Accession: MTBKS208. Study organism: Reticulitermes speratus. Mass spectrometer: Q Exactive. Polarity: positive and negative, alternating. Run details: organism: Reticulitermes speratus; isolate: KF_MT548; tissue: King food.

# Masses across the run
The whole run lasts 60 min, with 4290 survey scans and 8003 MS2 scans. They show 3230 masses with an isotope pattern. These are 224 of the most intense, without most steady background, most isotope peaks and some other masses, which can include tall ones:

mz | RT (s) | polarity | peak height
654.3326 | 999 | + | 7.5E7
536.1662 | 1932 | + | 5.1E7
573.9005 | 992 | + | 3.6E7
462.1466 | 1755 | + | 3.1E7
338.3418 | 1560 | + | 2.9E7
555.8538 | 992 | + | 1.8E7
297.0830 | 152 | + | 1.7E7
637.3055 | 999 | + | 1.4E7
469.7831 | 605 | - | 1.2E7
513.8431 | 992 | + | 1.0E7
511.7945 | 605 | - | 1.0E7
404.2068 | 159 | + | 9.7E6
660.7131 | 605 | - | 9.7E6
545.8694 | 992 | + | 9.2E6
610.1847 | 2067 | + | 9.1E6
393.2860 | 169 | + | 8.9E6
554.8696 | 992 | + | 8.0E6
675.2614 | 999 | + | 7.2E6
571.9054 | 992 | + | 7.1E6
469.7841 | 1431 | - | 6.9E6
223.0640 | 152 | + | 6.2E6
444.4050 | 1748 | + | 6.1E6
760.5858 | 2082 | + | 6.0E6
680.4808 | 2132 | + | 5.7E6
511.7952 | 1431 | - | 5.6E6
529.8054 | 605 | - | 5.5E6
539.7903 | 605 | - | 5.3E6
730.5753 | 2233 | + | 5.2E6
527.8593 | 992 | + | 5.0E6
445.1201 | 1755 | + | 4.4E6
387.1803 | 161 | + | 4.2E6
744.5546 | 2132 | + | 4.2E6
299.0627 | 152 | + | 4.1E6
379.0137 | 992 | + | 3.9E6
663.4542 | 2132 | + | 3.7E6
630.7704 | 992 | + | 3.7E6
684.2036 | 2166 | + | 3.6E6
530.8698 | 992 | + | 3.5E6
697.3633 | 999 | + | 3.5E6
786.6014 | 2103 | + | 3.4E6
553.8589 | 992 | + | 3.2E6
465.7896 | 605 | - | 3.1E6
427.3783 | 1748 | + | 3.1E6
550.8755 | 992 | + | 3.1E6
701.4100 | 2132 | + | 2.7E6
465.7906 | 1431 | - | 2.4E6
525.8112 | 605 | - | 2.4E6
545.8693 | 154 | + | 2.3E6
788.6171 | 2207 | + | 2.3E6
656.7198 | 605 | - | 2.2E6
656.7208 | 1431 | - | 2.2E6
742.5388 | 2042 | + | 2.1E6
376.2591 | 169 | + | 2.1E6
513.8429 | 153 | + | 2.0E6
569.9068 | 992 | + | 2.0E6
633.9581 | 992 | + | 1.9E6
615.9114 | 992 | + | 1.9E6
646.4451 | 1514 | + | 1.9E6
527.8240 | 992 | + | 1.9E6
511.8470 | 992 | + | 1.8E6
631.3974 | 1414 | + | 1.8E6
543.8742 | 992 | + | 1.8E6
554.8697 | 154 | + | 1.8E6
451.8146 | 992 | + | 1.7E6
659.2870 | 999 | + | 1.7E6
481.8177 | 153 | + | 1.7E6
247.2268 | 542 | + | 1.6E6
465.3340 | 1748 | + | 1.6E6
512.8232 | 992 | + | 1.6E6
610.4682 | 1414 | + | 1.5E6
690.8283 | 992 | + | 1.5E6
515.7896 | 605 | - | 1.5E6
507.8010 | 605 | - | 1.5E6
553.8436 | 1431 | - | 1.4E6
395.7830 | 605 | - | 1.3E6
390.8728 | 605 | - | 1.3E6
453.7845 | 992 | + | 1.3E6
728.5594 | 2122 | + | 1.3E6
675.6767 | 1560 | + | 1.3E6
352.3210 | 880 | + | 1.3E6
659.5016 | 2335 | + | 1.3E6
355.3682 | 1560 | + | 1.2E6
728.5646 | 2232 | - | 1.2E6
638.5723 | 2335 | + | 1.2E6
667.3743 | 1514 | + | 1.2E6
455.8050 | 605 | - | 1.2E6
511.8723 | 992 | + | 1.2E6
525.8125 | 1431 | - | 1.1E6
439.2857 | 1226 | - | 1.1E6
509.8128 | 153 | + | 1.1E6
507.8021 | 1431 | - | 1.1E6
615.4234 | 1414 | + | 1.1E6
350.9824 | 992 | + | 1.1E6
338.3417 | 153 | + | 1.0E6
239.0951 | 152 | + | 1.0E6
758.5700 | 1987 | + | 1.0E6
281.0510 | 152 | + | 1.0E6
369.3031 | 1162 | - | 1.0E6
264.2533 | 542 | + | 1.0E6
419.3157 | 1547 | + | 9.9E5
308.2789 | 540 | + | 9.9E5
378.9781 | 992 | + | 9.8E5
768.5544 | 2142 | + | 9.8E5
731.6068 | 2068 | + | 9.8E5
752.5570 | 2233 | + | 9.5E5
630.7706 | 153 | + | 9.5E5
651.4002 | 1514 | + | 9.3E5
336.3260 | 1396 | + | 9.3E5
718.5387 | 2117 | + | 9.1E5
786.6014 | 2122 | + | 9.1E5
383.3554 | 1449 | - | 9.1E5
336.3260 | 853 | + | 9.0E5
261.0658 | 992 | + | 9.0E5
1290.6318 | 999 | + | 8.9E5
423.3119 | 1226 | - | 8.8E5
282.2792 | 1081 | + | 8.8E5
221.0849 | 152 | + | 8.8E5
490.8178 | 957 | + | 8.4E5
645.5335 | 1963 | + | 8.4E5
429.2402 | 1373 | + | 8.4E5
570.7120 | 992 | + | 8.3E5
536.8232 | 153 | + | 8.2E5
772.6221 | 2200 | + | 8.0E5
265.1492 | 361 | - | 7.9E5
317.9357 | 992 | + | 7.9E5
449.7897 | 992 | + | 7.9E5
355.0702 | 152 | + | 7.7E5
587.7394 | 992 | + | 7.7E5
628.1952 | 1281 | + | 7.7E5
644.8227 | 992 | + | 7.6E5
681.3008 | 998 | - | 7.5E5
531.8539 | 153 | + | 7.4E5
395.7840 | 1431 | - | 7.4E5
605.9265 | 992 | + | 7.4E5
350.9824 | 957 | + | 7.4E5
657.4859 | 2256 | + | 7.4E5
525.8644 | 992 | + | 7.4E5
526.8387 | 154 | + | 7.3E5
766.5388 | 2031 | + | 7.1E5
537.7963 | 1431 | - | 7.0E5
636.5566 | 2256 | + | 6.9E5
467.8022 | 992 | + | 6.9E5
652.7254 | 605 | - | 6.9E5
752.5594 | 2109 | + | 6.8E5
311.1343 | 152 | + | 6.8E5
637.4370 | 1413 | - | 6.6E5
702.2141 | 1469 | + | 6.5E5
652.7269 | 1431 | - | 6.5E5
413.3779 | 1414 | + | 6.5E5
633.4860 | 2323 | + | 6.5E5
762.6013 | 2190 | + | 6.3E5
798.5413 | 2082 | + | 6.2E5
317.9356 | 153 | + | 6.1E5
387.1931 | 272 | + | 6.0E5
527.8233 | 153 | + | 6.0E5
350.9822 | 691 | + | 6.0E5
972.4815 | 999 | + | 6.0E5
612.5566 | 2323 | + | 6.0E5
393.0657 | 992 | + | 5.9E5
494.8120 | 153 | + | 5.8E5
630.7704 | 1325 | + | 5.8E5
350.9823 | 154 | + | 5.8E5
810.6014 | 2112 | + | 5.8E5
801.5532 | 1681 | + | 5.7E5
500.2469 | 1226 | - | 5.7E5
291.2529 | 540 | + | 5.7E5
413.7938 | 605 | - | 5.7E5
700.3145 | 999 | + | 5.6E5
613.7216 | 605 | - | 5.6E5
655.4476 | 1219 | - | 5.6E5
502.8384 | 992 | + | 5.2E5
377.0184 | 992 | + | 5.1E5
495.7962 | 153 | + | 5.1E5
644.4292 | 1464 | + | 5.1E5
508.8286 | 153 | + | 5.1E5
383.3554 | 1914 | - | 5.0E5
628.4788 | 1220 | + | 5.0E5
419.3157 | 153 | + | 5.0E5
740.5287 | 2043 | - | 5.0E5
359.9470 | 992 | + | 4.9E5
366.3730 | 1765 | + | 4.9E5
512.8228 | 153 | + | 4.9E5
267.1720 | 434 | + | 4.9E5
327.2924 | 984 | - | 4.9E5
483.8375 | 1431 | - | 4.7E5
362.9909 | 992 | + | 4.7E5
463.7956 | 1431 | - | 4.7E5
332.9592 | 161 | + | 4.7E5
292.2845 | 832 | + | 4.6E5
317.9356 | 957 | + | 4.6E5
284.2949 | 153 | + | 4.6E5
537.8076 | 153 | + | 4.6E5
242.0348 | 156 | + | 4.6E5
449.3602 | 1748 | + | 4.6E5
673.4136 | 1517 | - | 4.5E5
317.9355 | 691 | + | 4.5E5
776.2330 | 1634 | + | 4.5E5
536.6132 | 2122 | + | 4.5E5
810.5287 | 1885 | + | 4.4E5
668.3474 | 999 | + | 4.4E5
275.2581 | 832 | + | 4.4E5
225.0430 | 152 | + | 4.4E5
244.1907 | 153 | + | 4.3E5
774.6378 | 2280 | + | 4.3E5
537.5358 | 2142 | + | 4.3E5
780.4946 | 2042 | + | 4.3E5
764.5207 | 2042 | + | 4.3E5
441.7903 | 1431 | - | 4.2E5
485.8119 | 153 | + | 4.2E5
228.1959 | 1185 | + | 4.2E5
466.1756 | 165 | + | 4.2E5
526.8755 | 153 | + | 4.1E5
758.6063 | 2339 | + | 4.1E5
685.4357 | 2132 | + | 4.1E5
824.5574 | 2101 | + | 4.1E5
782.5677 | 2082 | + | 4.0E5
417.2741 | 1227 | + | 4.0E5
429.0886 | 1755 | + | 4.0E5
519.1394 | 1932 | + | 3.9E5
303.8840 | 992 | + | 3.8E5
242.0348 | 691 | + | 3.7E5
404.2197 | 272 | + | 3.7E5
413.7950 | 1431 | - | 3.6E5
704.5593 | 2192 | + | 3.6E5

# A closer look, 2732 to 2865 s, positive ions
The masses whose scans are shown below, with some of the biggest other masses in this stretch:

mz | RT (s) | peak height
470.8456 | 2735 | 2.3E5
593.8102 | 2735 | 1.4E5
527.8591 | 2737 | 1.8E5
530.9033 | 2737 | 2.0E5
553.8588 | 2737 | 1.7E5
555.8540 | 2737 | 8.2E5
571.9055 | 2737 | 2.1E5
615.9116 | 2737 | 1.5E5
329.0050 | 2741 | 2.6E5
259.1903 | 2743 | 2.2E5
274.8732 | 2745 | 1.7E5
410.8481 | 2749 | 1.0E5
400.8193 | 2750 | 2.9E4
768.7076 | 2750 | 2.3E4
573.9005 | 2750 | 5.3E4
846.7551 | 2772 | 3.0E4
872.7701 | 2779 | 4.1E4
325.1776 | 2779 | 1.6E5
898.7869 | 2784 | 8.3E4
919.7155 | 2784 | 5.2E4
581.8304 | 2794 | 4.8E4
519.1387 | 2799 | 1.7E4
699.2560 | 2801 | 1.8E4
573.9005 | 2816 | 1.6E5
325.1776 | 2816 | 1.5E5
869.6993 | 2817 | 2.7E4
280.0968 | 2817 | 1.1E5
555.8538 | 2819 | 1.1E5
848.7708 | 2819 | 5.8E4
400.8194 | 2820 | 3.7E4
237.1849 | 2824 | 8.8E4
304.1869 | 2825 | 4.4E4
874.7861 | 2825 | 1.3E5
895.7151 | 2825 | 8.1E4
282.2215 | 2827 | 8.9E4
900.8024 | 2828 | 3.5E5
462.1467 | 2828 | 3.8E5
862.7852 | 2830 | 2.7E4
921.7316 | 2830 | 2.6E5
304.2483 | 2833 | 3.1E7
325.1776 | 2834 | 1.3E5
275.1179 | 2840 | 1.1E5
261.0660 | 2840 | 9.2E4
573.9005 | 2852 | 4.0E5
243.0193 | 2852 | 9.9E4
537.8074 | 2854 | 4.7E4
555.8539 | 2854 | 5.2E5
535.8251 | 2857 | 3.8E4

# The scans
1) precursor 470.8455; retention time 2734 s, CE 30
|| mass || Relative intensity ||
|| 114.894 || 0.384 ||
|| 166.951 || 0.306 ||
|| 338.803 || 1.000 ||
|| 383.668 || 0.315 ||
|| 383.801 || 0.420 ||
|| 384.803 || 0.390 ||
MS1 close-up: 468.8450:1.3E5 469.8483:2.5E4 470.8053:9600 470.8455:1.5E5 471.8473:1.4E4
Likely inorganic or metal-containing ion. Estimated probability 0.65.

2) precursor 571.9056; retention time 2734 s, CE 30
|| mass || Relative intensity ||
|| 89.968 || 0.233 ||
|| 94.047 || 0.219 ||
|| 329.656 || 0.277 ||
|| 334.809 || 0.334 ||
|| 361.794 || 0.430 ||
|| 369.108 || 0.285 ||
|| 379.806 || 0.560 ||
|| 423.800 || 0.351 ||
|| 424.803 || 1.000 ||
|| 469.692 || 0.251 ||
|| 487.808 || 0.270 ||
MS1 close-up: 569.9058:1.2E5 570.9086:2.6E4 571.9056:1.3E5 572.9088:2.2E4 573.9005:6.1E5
Likely inorganic or metal-containing ion. Estimated probability 0.80.

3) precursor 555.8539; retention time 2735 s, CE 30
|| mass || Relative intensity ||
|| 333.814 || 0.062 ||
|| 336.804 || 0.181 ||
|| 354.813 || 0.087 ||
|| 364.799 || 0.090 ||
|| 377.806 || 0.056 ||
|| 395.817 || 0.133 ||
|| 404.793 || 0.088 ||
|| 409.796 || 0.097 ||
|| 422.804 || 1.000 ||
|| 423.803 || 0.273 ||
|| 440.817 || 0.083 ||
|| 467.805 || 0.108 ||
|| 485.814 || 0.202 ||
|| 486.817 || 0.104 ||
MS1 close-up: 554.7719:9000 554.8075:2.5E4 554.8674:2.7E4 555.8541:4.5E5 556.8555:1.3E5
Likely inorganic or metal-containing ion. Estimated probability 0.80.

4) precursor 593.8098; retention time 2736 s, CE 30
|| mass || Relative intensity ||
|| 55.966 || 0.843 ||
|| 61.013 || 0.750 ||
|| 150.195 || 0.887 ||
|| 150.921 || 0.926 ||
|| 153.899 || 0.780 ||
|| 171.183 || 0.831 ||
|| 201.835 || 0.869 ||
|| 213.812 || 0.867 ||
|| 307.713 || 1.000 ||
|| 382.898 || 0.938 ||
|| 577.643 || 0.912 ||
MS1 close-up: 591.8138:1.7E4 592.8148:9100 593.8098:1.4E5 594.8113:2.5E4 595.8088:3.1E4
Likely inorganic or metal-containing ion. Estimated probability 0.65.

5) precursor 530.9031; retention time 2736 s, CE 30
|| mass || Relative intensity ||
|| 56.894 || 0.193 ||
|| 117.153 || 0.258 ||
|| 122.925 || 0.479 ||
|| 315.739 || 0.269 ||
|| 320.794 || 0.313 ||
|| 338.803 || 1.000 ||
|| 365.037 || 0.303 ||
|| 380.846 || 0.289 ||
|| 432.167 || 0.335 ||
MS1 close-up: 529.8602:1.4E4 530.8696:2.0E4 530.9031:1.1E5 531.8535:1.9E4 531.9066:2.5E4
Likely inorganic or metal-containing ion. Estimated probability 0.65.

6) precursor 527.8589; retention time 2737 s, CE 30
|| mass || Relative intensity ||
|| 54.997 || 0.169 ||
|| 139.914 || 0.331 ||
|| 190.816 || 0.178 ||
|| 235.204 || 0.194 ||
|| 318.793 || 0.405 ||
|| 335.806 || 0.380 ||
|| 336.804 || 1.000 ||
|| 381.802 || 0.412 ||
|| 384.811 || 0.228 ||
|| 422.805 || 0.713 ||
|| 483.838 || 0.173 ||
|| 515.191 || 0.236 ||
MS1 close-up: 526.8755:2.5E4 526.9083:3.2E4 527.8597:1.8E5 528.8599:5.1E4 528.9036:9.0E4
Likely inorganic or metal-containing ion. Estimated probability 0.65.

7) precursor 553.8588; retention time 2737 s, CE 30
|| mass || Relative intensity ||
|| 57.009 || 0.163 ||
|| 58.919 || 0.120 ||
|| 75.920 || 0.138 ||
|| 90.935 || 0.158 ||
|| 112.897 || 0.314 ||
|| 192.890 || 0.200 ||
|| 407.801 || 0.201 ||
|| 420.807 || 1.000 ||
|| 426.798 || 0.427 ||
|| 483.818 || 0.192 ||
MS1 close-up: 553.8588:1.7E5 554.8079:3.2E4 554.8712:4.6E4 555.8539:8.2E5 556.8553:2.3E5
Likely inorganic or metal-containing ion. Estimated probability 0.65.

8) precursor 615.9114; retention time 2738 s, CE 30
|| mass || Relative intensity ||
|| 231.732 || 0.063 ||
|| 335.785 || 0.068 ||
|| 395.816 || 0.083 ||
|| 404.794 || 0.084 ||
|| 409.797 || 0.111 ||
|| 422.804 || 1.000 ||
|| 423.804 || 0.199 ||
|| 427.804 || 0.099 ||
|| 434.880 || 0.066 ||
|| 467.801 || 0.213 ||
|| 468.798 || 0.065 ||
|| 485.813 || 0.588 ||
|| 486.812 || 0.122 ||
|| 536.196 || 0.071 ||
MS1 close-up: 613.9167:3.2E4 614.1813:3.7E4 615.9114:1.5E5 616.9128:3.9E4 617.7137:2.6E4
Likely inorganic or metal-containing ion. Estimated probability 0.80.

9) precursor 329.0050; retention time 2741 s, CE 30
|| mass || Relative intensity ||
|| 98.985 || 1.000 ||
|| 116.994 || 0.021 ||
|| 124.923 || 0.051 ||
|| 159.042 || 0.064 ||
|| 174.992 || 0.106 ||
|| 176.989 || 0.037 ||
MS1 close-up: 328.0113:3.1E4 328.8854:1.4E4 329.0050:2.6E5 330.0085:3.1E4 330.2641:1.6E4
Ranked ion formulas (unconfirmed): C6H11N4O8P2+ 0.16.

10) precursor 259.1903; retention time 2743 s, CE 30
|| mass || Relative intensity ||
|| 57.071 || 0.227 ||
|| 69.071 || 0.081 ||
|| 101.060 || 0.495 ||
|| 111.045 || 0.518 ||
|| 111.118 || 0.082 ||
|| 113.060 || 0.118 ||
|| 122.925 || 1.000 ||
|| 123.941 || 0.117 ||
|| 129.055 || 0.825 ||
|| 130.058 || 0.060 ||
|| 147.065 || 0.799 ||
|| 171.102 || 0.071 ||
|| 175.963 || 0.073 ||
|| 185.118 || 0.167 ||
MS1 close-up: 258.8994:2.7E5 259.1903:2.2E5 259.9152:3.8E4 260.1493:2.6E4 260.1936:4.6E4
Ion formula C14H27O4+; adduct and structure open. Estimated probability 1.00. The spectrum may be mixed.
Peaks:
  185.118 = C10H17O3+ loss of C4H10O
  171.102 = C9H15O3+ loss of C5H12O
  147.065 = C6H11O4+
  129.055 = C6H9O3+
  113.060 = C6H9O2+
  111.118 = C8H15+
  111.045 = C6H7O2+
  101.060 = C5H9O2+
  69.071 = C5H9+
  57.071 = C4H9+

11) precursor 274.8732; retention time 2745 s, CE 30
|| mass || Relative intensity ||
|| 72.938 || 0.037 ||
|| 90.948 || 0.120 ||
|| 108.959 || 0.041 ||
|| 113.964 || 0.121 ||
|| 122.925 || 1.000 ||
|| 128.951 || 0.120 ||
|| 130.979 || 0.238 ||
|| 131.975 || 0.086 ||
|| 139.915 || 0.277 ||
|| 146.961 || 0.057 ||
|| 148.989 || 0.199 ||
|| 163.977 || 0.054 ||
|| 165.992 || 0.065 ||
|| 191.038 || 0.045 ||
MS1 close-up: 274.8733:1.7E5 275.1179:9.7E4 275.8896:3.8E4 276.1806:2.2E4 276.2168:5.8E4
Likely inorganic or metal-containing ion. Estimated probability 0.80.

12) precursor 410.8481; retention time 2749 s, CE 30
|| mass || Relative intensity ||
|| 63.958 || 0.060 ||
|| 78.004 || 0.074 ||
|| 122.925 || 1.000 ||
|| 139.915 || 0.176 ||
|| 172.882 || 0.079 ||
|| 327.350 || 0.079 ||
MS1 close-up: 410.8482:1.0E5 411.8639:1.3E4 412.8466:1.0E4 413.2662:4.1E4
Likely inorganic or metal-containing ion. Estimated probability 0.65.

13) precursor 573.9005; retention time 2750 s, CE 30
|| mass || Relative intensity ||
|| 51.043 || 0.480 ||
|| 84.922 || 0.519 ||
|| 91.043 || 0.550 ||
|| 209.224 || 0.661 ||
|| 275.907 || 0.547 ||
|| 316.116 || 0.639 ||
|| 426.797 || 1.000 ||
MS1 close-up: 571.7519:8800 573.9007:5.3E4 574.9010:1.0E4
Likely inorganic or metal-containing ion. This scan alone may not settle the call. Estimated probability 0.78.

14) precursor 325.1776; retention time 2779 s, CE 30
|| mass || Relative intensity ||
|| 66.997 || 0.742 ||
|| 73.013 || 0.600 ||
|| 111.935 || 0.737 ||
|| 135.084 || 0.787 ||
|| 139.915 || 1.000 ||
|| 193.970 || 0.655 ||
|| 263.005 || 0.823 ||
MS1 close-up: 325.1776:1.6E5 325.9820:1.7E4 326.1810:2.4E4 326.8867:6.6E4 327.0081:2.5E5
Ion formula C16H30KO4+; adduct and structure open. Another ion of the same compound would help confirm this. Some main peaks are unassigned, so the spectrum may be mixed.

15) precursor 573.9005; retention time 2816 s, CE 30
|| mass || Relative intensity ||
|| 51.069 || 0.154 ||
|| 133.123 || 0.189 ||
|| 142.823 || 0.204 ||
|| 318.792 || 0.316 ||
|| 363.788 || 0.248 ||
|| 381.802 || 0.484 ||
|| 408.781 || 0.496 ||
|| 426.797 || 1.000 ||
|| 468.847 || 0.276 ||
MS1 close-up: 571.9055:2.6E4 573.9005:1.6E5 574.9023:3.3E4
Likely inorganic or metal-containing ion. Estimated probability 0.80.

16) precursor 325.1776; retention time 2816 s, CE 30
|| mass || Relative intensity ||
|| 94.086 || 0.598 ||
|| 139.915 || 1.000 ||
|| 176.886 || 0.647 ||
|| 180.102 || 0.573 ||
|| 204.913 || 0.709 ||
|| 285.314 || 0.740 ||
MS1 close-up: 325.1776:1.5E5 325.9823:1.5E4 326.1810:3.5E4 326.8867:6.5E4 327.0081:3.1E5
Ion formula C16H30KO4+; adduct and structure open. Another ion of the same compound would help confirm this. Some main peaks are unassigned, so the spectrum may be mixed.

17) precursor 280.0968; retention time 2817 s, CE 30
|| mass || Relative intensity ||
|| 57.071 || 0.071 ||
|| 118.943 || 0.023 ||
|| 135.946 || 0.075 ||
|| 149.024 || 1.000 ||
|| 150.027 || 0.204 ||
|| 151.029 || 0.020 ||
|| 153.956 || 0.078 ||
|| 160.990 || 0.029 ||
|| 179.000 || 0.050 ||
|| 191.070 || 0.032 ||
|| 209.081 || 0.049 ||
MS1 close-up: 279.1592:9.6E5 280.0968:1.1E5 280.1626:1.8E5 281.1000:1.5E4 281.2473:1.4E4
Ranked ion formulas (unconfirmed): C17H14NO3+ 0.68. The first would be C17H13NO3 as [M+H]+. The spectrum may be mixed.

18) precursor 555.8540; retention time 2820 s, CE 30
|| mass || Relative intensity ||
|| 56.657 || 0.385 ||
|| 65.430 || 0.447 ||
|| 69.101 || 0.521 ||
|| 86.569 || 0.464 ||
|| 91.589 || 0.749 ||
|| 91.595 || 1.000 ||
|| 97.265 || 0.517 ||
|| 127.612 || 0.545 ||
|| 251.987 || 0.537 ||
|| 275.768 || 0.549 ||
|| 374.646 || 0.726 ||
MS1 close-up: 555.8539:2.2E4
Likely inorganic or metal-containing ion. This scan alone may not settle the call. Estimated probability 0.78.

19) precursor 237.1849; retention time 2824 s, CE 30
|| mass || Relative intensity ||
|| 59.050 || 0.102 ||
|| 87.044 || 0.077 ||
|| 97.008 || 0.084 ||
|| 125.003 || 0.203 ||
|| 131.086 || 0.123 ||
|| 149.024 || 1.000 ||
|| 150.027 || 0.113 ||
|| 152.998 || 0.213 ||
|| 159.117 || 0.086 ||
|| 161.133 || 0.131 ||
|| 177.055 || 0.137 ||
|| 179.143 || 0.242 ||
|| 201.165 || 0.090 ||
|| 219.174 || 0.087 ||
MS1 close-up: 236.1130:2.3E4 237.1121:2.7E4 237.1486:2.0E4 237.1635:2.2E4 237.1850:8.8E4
C15H25O2+; most likely C15H24O2 as [M+H]+. No structure assigned. Some main peaks are unassigned, so the spectrum may be mixed.

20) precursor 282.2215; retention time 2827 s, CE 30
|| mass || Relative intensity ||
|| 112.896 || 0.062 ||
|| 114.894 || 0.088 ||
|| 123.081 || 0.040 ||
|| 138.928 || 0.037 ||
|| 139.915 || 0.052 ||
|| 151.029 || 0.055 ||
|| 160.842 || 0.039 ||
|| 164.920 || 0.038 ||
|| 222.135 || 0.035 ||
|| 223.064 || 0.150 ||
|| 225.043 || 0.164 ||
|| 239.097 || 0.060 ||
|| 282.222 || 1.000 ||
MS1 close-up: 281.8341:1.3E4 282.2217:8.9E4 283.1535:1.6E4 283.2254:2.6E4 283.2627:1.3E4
Likely siloxane background ion. Estimated probability 0.95.

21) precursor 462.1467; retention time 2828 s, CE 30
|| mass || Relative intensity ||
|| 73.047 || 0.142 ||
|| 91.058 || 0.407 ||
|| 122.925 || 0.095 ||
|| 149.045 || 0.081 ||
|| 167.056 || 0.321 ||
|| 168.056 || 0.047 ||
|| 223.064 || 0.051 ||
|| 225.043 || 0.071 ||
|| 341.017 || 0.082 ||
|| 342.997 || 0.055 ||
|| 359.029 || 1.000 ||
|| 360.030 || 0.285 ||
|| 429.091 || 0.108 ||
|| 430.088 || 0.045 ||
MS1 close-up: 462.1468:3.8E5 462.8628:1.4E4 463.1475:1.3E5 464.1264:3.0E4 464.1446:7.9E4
Likely siloxane background ion. Estimated probability 0.95.

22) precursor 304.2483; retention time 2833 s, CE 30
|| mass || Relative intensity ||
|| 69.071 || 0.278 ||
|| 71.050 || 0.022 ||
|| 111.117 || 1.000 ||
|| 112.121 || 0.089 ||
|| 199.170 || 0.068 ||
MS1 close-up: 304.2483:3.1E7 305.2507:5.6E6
[M+NH4]+ of C16H30O4, probably 2,2,4-Trimethyl-1,3-pentadienol diisobutyrate, CC(C)C(=O)OCC(C)(C)C(OC(=O)C(C)C)C(C)C. Estimated probability 0.87. Class: Carboxylic acids and derivatives.
Possible structures for C16H30O4 [M+NH4]+ (probability):
  2,2,4-Trimethyl-1,3-pentadienol diisobutyrate, CC(C)C(=O)OCC(C)(C)C(OC(=O)C(C)C)C(C)C, p=87%
  (3-butanoyloxy-2,2,4-trimethylpentyl) butanoate, CCCC(=O)OCC(C)(C)C(OC(=O)CCC)C(C)C, p=4%
  not listed, p=9%
Peaks:
  199.170 = C12H23O2+
  111.117 = C8H15+
  69.071 = C5H9+

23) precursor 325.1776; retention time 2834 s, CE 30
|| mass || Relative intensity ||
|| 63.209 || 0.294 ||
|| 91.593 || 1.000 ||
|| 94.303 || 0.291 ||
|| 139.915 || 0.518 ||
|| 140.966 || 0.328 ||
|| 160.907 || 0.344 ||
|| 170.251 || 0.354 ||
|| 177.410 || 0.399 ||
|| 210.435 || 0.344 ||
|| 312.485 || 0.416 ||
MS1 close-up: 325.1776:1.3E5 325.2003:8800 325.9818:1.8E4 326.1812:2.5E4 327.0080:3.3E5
Ion formula C16H30KO4+; adduct and structure open. Another ion of the same compound would help confirm this. Some main peaks are unassigned, so the spectrum may be mixed.

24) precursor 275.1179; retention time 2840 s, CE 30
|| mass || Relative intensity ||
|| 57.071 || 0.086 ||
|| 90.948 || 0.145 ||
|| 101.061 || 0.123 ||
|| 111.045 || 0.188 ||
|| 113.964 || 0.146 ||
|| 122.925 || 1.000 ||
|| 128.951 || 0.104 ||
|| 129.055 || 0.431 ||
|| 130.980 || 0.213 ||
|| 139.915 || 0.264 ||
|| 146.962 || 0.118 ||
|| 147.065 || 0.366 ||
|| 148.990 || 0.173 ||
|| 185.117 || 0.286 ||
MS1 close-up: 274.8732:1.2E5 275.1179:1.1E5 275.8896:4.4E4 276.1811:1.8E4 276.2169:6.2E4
Probably not a sample metabolite as such: iron adduct ion, FeC12H24N2Na+. Estimated probability 0.88. The spectrum may be mixed.

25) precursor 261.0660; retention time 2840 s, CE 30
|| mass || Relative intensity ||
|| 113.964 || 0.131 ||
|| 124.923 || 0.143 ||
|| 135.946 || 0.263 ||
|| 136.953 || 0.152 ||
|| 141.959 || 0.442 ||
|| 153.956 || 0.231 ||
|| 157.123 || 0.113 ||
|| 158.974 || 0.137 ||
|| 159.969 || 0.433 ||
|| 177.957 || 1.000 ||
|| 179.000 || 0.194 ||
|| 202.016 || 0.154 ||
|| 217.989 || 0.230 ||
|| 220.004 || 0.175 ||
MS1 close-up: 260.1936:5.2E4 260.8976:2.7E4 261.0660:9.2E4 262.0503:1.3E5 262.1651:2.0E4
Unknown.

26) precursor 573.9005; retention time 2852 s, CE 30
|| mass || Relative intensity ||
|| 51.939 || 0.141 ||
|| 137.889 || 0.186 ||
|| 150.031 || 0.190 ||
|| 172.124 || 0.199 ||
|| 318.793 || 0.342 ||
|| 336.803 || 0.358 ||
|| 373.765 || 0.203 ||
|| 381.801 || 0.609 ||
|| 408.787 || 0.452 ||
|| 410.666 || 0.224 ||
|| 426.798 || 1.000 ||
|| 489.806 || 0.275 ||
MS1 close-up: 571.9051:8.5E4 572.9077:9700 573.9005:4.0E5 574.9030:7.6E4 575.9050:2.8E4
Likely inorganic or metal-containing ion. Estimated probability 0.80.

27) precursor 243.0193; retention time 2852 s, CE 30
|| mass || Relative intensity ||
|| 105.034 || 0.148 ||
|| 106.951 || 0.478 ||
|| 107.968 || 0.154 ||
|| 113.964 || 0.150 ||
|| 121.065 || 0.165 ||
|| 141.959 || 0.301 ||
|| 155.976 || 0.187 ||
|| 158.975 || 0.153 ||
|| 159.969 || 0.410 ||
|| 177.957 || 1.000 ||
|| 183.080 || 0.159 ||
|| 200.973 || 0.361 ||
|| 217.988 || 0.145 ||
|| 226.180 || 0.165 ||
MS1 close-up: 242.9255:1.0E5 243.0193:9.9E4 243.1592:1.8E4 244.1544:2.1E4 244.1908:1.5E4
Likely inorganic or metal-containing ion. Estimated probability 0.80. The spectrum may be mixed.

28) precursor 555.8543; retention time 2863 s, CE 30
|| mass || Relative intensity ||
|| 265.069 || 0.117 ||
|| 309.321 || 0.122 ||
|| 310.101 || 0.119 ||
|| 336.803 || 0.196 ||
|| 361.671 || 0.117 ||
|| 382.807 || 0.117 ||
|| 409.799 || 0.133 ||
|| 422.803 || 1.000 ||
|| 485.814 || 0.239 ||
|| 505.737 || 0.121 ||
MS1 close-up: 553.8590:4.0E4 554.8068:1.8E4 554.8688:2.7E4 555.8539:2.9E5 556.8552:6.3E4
Likely inorganic or metal-containing ion. Estimated probability 0.65.

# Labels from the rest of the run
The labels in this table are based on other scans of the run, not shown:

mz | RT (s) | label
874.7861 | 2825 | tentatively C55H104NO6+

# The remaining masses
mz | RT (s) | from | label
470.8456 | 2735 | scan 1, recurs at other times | probably an inorganic or metal-containing ion (perhaps background, or a peak's tail)
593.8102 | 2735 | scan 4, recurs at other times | probably an inorganic or metal-containing ion (perhaps background, or a peak's tail)
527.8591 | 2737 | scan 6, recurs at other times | probably an inorganic or metal-containing ion (perhaps background, or a peak's tail)
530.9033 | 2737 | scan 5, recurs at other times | probably an inorganic or metal-containing ion (perhaps background, or a peak's tail)
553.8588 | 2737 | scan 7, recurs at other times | probably an inorganic or metal-containing ion (perhaps background, or a peak's tail)
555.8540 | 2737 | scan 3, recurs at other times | probably an inorganic or metal-containing ion (perhaps background, or a peak's tail)
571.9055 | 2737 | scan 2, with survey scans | probably an isotope peak of 569.9061
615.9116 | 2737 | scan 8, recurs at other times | probably an inorganic or metal-containing ion (perhaps background, or a peak's tail)
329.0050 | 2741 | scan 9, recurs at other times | not assigned (perhaps background, or a peak's tail)
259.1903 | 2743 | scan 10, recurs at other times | C14H27O4+ (the spectrum may be mixed) (perhaps background, or a peak's tail)
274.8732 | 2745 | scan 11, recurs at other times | probably an inorganic or metal-containing ion (perhaps background, or a peak's tail)
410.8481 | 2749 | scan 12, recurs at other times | probably an inorganic or metal-containing ion (perhaps background, or a peak's tail)
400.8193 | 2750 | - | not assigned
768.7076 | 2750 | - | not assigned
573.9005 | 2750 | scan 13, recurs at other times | probably an inorganic or metal-containing ion (perhaps background, or a peak's tail)
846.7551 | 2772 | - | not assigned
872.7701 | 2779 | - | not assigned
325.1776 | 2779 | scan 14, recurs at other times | probably C16H30KO4+ (the spectrum may be mixed) (perhaps background, or a peak's tail)
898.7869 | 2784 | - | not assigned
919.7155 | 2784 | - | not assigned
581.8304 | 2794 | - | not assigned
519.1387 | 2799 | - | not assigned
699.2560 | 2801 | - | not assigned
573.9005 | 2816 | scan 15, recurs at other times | probably an inorganic or metal-containing ion (perhaps background, or a peak's tail)
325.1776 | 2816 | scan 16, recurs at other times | probably C16H30KO4+ (the spectrum may be mixed) (perhaps background, or a peak's tail)
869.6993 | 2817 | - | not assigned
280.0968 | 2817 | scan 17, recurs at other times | not assigned (perhaps background, or a peak's tail)
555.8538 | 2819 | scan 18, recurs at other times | probably an inorganic or metal-containing ion (perhaps background, or a peak's tail)
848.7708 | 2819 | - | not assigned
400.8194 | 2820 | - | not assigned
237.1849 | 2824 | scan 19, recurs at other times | probably C15H24O2 [M+H]+ (the spectrum may be mixed) (perhaps background, or a peak's tail)
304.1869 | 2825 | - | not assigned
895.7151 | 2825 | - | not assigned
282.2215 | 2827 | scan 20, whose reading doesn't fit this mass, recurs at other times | not assigned (perhaps background, or a peak's tail)
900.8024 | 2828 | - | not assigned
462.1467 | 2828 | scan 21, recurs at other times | probably a siloxane background ion (perhaps background, or a peak's tail)
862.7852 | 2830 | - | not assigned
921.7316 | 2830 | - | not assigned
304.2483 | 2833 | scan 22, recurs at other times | likely 2,2,4-Trimethyl-1,3-pentadienol diisobutyrate, C16H30O4 [M+NH4]+, usually a lab contaminant (perhaps background, or a peak's tail)
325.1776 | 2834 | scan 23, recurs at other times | probably C16H30KO4+ (the spectrum may be mixed) (perhaps background, or a peak's tail)
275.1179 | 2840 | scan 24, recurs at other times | probably an iron adduct ion (perhaps background, or a peak's tail)
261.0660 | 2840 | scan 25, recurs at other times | not assigned (perhaps background, or a peak's tail)
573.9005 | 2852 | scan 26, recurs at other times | probably an inorganic or metal-containing ion (perhaps background, or a peak's tail)
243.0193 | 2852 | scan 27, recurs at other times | probably an inorganic or metal-containing ion (perhaps background, or a peak's tail)
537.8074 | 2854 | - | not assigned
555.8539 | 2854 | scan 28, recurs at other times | probably an inorganic or metal-containing ion (perhaps background, or a peak's tail)
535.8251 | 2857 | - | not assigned